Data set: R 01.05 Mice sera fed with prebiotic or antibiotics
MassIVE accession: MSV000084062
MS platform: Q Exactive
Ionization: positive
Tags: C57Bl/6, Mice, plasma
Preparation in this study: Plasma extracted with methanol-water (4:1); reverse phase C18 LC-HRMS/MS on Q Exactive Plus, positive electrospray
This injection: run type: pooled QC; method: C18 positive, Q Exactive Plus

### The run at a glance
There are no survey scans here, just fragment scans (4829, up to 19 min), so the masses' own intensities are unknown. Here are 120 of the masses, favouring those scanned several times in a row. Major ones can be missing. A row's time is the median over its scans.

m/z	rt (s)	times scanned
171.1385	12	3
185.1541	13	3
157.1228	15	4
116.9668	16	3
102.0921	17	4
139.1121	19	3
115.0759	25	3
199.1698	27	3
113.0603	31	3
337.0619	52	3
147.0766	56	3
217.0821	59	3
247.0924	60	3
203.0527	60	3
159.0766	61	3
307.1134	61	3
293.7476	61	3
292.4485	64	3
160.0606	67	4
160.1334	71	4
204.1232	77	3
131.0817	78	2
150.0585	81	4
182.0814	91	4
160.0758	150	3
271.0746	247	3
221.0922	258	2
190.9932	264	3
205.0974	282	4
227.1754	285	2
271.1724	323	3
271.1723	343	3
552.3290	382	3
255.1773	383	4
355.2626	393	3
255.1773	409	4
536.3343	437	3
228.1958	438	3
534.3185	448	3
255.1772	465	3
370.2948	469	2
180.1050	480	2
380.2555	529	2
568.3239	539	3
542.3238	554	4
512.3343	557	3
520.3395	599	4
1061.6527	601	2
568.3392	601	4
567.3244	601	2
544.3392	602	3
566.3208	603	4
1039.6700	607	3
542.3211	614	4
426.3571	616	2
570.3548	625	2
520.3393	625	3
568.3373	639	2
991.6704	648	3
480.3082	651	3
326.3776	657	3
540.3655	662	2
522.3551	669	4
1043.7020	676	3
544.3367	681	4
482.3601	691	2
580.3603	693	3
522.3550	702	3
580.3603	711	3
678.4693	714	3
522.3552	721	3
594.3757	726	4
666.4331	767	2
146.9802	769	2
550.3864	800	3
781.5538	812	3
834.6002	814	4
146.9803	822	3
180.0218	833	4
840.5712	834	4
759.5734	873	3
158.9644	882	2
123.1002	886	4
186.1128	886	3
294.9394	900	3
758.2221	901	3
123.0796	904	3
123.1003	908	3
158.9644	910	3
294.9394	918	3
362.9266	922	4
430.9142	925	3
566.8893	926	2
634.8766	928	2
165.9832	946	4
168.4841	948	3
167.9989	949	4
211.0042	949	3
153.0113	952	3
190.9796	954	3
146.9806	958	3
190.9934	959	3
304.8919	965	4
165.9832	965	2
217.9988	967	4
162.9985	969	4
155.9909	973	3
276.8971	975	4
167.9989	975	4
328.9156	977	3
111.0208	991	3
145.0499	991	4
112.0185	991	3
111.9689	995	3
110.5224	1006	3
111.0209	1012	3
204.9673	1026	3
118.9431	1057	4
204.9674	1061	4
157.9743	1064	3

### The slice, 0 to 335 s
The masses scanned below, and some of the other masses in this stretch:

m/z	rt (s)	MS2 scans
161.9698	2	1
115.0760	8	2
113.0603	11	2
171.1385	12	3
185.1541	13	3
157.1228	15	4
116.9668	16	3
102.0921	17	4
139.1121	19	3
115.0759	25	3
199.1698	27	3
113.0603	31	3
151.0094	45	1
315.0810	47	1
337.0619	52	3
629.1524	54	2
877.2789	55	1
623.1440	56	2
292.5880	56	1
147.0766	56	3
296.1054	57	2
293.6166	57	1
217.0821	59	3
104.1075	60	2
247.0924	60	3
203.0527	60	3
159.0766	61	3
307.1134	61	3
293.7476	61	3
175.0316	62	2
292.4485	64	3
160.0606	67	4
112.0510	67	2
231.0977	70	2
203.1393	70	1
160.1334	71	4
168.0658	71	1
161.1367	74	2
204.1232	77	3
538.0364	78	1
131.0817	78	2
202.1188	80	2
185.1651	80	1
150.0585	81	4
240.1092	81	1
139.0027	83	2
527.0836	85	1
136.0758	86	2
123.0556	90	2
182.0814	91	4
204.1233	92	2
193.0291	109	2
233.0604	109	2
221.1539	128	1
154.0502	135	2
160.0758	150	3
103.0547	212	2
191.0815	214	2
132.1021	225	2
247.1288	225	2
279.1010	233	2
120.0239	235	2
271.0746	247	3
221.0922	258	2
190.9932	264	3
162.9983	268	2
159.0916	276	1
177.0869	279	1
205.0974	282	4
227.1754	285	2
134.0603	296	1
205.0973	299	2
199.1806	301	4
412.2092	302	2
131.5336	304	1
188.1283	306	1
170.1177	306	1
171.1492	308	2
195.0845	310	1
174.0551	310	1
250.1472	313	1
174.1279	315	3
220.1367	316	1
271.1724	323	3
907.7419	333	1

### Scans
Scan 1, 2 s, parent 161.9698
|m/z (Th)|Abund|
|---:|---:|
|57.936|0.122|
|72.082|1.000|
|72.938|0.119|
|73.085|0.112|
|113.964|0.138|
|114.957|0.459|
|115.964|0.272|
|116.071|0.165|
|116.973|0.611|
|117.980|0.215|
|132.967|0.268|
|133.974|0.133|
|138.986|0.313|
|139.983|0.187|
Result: Likely inorganic or metal-containing ion.

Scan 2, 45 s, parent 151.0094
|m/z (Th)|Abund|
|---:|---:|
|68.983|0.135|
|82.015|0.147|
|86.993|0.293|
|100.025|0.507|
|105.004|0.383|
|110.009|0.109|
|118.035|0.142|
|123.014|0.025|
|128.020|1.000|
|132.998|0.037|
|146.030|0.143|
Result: Likely magnesium adduct ion: MgC3H6NO3Na+.

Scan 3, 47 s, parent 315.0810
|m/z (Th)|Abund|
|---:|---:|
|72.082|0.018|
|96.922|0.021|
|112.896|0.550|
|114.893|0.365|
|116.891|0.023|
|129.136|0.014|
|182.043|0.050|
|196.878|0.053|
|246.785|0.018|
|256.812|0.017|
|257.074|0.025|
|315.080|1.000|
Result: Tentative composition C10H16N2NaO8+.

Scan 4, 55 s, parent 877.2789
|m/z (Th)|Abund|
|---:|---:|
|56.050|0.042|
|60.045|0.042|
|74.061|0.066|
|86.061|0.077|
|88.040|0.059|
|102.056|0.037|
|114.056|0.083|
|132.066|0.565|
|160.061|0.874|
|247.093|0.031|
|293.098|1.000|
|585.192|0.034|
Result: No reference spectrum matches. Formula: undetermined.

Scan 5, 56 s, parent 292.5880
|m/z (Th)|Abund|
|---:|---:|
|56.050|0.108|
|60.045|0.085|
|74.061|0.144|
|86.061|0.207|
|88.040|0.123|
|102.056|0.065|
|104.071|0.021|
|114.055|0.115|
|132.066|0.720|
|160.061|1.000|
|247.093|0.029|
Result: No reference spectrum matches. Formula: undetermined.

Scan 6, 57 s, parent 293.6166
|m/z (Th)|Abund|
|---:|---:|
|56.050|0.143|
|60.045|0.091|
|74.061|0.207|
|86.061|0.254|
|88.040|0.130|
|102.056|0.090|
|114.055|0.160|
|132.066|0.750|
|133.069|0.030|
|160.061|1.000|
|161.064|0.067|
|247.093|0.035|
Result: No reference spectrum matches. Formula: undetermined.

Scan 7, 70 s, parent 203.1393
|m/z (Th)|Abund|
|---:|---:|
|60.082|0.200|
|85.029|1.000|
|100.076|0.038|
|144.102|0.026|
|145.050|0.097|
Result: The ion is C9H19N2O3+.
Fragment ions: 60.082 = C3H10N+; 85.029 = C4H5O2+
Ranked candidates for C9H19N2O3 [M]+: 3-acetamido-4-(trimethylazaniumyl)butanoate, CC(=O)NC(CC(=O)O)C[N+](C)(C)C (0.07); (2-acetyloxy-4-amino-4-oxobutyl)-trimethylazanium, CC(=O)OC(CC(N)=O)C[N+](C)(C)C (0.04); not listed (0.89)

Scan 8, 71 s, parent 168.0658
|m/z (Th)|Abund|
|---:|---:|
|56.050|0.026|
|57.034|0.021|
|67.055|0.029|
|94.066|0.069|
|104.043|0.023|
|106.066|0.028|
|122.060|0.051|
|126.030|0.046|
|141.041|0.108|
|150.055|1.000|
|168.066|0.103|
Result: C8H10NO3+; most likely C8H9NO3 as [M+H]+. No structure assigned. Likely class: Pyridines and derivatives.
Fragment ions: 94.066 = C6H8N+; 122.060 = C7H8NO+; 150.055 = C8H8NO2+; 168.066 = C8H10NO3+ (precursor)
Ranked candidates for C8H9NO3 [M+H]+: Pyridoxal, Cc1ncc(CO)c(C=O)c1O (0.42); not listed (0.58)

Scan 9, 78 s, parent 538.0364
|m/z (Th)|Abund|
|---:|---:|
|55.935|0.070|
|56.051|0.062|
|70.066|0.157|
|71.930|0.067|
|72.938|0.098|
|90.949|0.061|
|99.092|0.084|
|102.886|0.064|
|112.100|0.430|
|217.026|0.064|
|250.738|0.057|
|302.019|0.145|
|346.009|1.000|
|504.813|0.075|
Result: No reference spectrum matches. Formula: undetermined.

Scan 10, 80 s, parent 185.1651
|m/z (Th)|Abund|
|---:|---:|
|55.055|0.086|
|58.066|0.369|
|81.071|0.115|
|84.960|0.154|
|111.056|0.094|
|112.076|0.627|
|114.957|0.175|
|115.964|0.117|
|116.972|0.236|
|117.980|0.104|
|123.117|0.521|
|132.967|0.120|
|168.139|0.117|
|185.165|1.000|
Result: The ion is C10H21N2O+.
Fragment ions: 55.055 = C4H7+; 58.066 = C3H8N+; 81.071 = C6H9+; 112.076 = C6H10NO+; 123.117 = C9H15+; 168.139 = C10H18NO+; 185.165 = C10H21N2O+ (precursor)

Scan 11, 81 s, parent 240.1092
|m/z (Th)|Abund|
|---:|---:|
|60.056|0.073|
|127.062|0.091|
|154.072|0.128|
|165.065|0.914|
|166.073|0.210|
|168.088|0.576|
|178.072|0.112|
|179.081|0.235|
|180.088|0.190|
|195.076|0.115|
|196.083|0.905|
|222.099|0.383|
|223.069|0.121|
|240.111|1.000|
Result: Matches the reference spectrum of Dihydrobiopterin. Formula C9H13N5O3, ion [M+H]+, structure CC(O)C(O)C1=Nc2c(O)nc(=N)[nH]c2NC1.
Fragment ions: 127.062 = C4H7N4O+; 154.072 = C5H8N5O+; 165.065 = C6H7N5O+•; 166.073 = C6H8N5O+ (piece *C1=Nc2c(O)nc(=N)[nH]c2NC1); 168.088 = C6H10N5O+; 178.072 = C7H8N5O+; 179.081 = C7H9N5O+•; 180.088 = C7H10N5O+; 195.076 = C7H9N5O2+•; 196.083 = C7H10N5O2+; 222.099 = C9H12N5O2+; 240.111 = C9H14N5O3+ (precursor)

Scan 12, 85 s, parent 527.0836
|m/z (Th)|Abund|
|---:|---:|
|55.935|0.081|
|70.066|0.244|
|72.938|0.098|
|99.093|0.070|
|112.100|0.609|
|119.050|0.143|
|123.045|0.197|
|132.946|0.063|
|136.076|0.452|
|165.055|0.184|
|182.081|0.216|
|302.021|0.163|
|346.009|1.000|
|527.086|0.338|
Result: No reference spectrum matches. Formula: undetermined.

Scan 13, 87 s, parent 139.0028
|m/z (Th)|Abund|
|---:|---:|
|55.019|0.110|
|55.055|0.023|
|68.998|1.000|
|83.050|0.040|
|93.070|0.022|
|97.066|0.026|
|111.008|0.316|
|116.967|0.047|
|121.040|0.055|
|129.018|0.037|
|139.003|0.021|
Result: The ion is C6H3O4+.
Fragment ions: 55.019 = C3H3O+; 68.998 = C3HO2+; 111.008 = C5H3O3+; 139.003 = C6H3O4+ (precursor)
Ranked candidates for C6H4O5 [M+H-H2O]+: 4-hydroxy-6-oxopyran-3-carboxylic acid, O=C(O)c1coc(=O)cc1O (0.11); 4-hydroxy-6-oxopyran-2-carboxylic acid, O=C(O)c1cc(O)cc(=O)o1 (0.10); 2-hydroxy-6-oxopyran-4-carboxylic acid, O=C(O)c1cc(O)oc(=O)c1 (0.08); not listed (0.71)

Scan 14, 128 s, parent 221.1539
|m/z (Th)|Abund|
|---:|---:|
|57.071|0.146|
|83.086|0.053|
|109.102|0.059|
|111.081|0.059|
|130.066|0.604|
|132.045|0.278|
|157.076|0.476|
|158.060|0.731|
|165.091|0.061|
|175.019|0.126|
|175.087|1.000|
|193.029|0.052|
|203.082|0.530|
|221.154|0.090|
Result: Tentative composition C14H21O2+. This spectrum alone may not be enough to confirm it. Some main peaks are unassigned, so the spectrum may be mixed.

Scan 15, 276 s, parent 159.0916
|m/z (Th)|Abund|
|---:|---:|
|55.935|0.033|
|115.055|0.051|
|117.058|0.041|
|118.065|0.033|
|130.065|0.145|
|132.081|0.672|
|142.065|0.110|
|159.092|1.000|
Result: C10H11N2+; most likely C10H10N2 as [M+H]+. No structure assigned.
Fragment ions: 115.055 = C9H7+; 118.065 = C8H8N+; 130.065 = C9H8N+; 132.081 = C9H10N+; 142.065 = C10H8N+; 159.092 = C10H11N2+ (precursor)
Ranked candidates for C10H10N2 [M+H]+: 1,2,3,4-tetrahydropyrrolo[2,3-b]indole, c1ccc2c3c([nH]c2c1)NCC3 (0.15); not listed (0.85)

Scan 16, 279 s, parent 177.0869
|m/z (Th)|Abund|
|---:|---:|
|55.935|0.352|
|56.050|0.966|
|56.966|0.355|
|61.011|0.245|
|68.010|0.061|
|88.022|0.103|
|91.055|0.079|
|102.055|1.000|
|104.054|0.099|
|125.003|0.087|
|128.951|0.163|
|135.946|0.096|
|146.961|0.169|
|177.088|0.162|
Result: Tentative composition C6H13N2O4+. This spectrum alone may not be enough to confirm it.
Fragment ions: 56.050 = C3H6N+; 102.055 = C4H8NO2+; 177.088 = C6H13N2O4+ (precursor)
Ranked candidates for C6H12N2O4 [M+H]+: Ethylenediaminediacetic acid, O=C(O)CNCCNCC(=O)O (0.49); 2-amino-4-(2-aminoacetyl)oxybutanoic acid, NCC(=O)OCCC(N)C(=O)O (0.03); not listed (0.48)

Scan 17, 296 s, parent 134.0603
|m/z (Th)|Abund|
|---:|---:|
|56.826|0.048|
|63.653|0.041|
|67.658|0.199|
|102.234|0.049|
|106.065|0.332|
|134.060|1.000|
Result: Tentative composition C8H8NO+. May be an in-source fragment.

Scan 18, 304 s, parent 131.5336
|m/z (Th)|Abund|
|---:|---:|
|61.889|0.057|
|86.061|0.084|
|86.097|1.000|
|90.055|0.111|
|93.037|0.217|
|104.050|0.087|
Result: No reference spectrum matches. Formula: undetermined.

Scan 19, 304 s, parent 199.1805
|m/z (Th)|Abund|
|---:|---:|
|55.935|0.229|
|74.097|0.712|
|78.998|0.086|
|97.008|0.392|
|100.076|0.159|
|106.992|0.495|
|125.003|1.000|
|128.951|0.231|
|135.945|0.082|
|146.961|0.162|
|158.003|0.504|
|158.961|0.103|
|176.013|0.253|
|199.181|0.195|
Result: Tentative composition C11H23N2O+. This scan alone may not settle the call. Some main peaks are unassigned, so the spectrum may be mixed.

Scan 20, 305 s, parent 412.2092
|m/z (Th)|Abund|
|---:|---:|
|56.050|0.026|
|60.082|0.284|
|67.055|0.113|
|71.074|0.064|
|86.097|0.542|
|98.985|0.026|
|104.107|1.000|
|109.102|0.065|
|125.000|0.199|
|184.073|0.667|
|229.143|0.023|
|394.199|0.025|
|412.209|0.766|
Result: A weak lead: LPC 9:1;O, C17H34NO8P, [M+H]+.
Fragment ions: 60.082 = C3H10N+; 67.055 = C5H7+; 86.097 = C5H12N+; 104.107 = C5H14NO+; 109.102 = C8H13+; 125.000 = C2H6O4P+; 184.073 = C5H15NO4P+; 412.209 = C17H35NO8P+ (precursor)

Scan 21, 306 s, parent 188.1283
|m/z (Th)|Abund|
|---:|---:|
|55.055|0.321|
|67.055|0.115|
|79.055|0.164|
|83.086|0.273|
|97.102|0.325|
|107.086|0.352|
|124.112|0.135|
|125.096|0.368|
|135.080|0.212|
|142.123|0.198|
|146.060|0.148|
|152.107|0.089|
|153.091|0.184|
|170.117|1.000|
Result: Tentatively 9-amino-9-oxononanoic acid, NC(=O)CCCCCCCC(=O)O (C9H17NO3, [M+H]+).
Fragment ions: 55.055 = C4H7+; 67.055 = C5H7+; 79.055 = C6H7+; 83.086 = C6H11+; 97.102 = C7H13+; 107.086 = C8H11+; 124.112 = C8H14N+; 125.096 = C8H13O+; 135.080 = C9H11O+; 142.123 = C8H16NO+; 152.107 = C9H14NO+; 153.091 = C9H13O2+; 170.117 = C9H16NO2+
Ranked candidates for C9H17NO3 [M+H]+: 9-amino-9-oxononanoic acid, NC(=O)CCCCCCCC(=O)O (0.51); 8-amino-7-oxononanoic acid, CC(N)C(=O)CCCCCC(=O)O (0.07); 8-amino-2-methyl-8-oxooctanoic acid, CC(CCCCCC(N)=O)C(=O)O (0.05); not listed (0.37)

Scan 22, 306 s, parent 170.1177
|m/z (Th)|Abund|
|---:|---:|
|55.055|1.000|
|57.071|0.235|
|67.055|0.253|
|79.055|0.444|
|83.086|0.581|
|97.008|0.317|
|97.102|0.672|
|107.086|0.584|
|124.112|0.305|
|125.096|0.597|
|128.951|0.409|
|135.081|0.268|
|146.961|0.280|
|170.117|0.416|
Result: Elutes with scan 21, and the two masses fit one molecule, C9H17NO3, as [M+H]+ there and [M+H-H2O]+ here. That would make the ion C9H16NO2+.
Fragment ions: 55.055 = C4H7+; 57.071 = C4H9+; 67.055 = C5H7+; 79.055 = C6H7+; 83.086 = C6H11+; 97.102 = C7H13+; 107.086 = C8H11+; 124.112 = C8H14N+; 125.096 = C8H13O+; 135.081 = C9H11O+; 170.117 = C9H16NO2+ (precursor)

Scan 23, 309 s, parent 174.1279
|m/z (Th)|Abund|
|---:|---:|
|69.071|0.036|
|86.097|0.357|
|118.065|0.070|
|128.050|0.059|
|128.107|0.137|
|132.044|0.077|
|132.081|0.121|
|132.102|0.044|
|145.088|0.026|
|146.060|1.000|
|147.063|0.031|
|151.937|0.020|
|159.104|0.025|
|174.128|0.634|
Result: The ion is C12H16N+. Some main peaks are unassigned, so the spectrum may be mixed.

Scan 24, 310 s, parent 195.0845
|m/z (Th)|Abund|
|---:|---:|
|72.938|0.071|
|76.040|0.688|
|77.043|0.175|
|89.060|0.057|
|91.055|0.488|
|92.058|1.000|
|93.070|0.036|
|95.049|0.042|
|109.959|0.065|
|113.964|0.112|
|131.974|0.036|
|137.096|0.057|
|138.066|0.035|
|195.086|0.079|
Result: Tentative composition C10H12NO3+. What was isolated is the M+1 isotope of that ion.

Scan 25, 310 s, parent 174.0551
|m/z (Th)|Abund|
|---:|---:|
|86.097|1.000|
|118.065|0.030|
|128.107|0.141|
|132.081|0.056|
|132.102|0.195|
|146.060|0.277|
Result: The ion is C10H8NO2+. This scan alone may not settle the call. Some main peaks are unassigned, so the spectrum may be mixed.

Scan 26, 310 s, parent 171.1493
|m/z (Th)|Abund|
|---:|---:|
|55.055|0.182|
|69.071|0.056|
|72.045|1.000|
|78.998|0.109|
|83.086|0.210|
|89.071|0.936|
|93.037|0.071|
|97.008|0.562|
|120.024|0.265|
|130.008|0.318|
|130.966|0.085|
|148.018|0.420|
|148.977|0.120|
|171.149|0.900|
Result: C9H19N2O+; most likely C9H18N2O as [M+H]+. No structure assigned.
Fragment ions: 55.055 = C4H7+; 69.071 = C5H9+; 72.045 = C3H6NO+; 83.086 = C6H11+; 89.071 = C3H9N2O+; 171.149 = C9H19N2O+ (precursor)
Ranked candidates for C9H18N2O [M+H]+: 3-Cyclohexyl-1,1-dimethylurea, CN(C)C(=O)NC1CCCCC1 (0.43); not listed (0.57)

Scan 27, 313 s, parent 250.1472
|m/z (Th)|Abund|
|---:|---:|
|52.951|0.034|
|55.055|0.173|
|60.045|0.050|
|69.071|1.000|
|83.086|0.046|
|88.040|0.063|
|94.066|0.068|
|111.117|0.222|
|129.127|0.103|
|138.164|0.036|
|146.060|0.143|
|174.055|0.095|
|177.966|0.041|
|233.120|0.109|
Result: Tentative composition C11H24NO3S+.
Fragment ions: 55.055 = C4H7+; 60.045 = C2H6NO+; 69.071 = C5H9+; 83.086 = C6H11+; 88.040 = C3H6NO2+; 94.066 = C6H8N+; 111.117 = C8H15+; 129.127 = C8H17O+; 233.120 = C11H21O3S+

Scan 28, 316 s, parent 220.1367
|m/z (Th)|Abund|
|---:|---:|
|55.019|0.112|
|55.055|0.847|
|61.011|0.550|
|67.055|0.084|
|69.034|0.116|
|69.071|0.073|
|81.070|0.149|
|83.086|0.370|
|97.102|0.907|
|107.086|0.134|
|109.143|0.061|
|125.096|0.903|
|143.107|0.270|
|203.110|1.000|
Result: The ion is C10H22NO2S+.
Fragment ions: 55.019 = C3H3O+; 55.055 = C4H7+; 61.011 = C2H5S+; 67.055 = C5H7+; 69.034 = C4H5O+; 69.071 = C5H9+; 81.070 = C6H9+; 83.086 = C6H11+; 97.102 = C7H13+; 107.086 = C8H11+; 125.096 = C8H13O+; 143.107 = C8H15O2+

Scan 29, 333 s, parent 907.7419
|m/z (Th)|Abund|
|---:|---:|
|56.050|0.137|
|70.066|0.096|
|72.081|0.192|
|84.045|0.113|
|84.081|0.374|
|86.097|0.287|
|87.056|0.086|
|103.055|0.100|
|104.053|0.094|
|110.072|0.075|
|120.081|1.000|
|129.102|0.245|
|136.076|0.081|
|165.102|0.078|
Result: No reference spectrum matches. Formula: undetermined.

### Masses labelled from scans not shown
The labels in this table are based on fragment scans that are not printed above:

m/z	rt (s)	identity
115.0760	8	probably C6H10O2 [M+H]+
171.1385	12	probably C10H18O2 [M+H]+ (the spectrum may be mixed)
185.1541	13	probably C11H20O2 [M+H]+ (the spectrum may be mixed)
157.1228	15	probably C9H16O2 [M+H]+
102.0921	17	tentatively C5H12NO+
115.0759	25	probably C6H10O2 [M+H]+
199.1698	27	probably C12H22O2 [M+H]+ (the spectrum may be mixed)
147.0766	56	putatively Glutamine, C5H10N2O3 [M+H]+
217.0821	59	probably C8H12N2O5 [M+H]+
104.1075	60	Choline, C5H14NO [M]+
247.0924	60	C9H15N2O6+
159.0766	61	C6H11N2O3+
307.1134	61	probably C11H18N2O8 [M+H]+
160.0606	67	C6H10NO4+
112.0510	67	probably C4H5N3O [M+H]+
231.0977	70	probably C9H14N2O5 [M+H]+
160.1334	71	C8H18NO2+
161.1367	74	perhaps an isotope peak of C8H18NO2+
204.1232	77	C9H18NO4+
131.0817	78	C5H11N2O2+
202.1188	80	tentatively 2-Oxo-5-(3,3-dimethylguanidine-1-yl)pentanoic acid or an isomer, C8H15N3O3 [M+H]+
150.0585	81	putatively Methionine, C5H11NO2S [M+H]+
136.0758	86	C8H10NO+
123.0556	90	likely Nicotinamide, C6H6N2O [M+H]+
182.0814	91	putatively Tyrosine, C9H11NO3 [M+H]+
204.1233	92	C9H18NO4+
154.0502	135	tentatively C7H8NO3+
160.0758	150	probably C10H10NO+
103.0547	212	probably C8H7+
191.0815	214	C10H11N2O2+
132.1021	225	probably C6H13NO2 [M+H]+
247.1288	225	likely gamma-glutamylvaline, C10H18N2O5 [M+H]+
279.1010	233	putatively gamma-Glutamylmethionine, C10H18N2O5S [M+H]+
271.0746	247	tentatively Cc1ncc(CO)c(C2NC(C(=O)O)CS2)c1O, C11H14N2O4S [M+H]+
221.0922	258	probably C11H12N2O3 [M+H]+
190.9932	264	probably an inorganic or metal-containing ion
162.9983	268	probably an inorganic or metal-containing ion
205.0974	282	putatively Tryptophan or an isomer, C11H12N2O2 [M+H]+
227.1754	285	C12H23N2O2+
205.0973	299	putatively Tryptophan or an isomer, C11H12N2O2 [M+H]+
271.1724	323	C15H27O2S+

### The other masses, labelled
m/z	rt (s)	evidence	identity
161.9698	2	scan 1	probably an inorganic or metal-containing ion
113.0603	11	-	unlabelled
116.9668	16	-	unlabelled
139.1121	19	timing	probably [M+H-H2O]+ of the molecule that gives 157.1228 (C9H16O2)
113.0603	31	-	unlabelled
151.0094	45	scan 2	probably a magnesium adduct ion
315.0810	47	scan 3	tentatively C10H16N2NaO8+
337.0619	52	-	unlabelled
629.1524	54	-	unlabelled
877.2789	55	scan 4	unlabelled
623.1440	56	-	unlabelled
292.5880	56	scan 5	unlabelled
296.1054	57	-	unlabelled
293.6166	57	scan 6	unlabelled
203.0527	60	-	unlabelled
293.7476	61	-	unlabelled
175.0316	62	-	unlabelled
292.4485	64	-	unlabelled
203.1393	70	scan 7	C9H19N2O3+
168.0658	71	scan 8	probably C8H9NO3 [M+H]+
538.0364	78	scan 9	unlabelled
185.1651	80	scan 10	C10H21N2O+
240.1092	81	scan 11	putatively Dihydrobiopterin, C9H13N5O3 [M+H]+
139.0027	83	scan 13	C6H3O4+
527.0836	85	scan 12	unlabelled
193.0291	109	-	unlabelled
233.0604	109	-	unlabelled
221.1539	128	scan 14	tentatively C14H21O2+ (the spectrum may be mixed)
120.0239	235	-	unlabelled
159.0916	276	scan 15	probably C10H10N2 [M+H]+
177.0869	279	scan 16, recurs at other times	tentatively C6H13N2O4+ (perhaps background, or a peak's tail)
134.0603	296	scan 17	tentatively C8H8NO+
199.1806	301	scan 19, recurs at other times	tentatively C11H23N2O+ (the spectrum may be mixed) (perhaps background, or a peak's tail)
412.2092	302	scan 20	tentatively LPC 9:1;O, C17H34NO8P [M+H]+
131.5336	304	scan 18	unlabelled
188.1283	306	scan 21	tentatively 9-amino-9-oxononanoic acid, C9H17NO3 [M+H]+
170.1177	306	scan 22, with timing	probably [M+H-H2O]+ of the molecule that gives 188.1283 (tentatively 9-amino-9-oxononanoic acid)
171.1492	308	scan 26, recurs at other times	probably C9H18N2O [M+H]+ (perhaps background, or a peak's tail)
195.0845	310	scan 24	perhaps an isotope peak of C10H12NO3+
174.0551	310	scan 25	probably C10H8NO2+ (the spectrum may be mixed)
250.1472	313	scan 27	tentatively C11H24NO3S+
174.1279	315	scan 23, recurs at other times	probably C12H16N+ (the spectrum may be mixed) (perhaps background, or a peak's tail)
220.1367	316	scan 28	C10H22NO2S+
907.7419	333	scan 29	unlabelled

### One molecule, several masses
- At 15 s, 2 masses probably come from one molecule, C9H16O2: 157.1228 [M+H]+ and 139.1121 [M+H-H2O]+.
- At 306 s, 2 masses probably come from one molecule, tentatively 9-amino-9-oxononanoic acid (C9H17NO3): 188.1283 [M+H]+ and 170.1177 [M+H-H2O]+.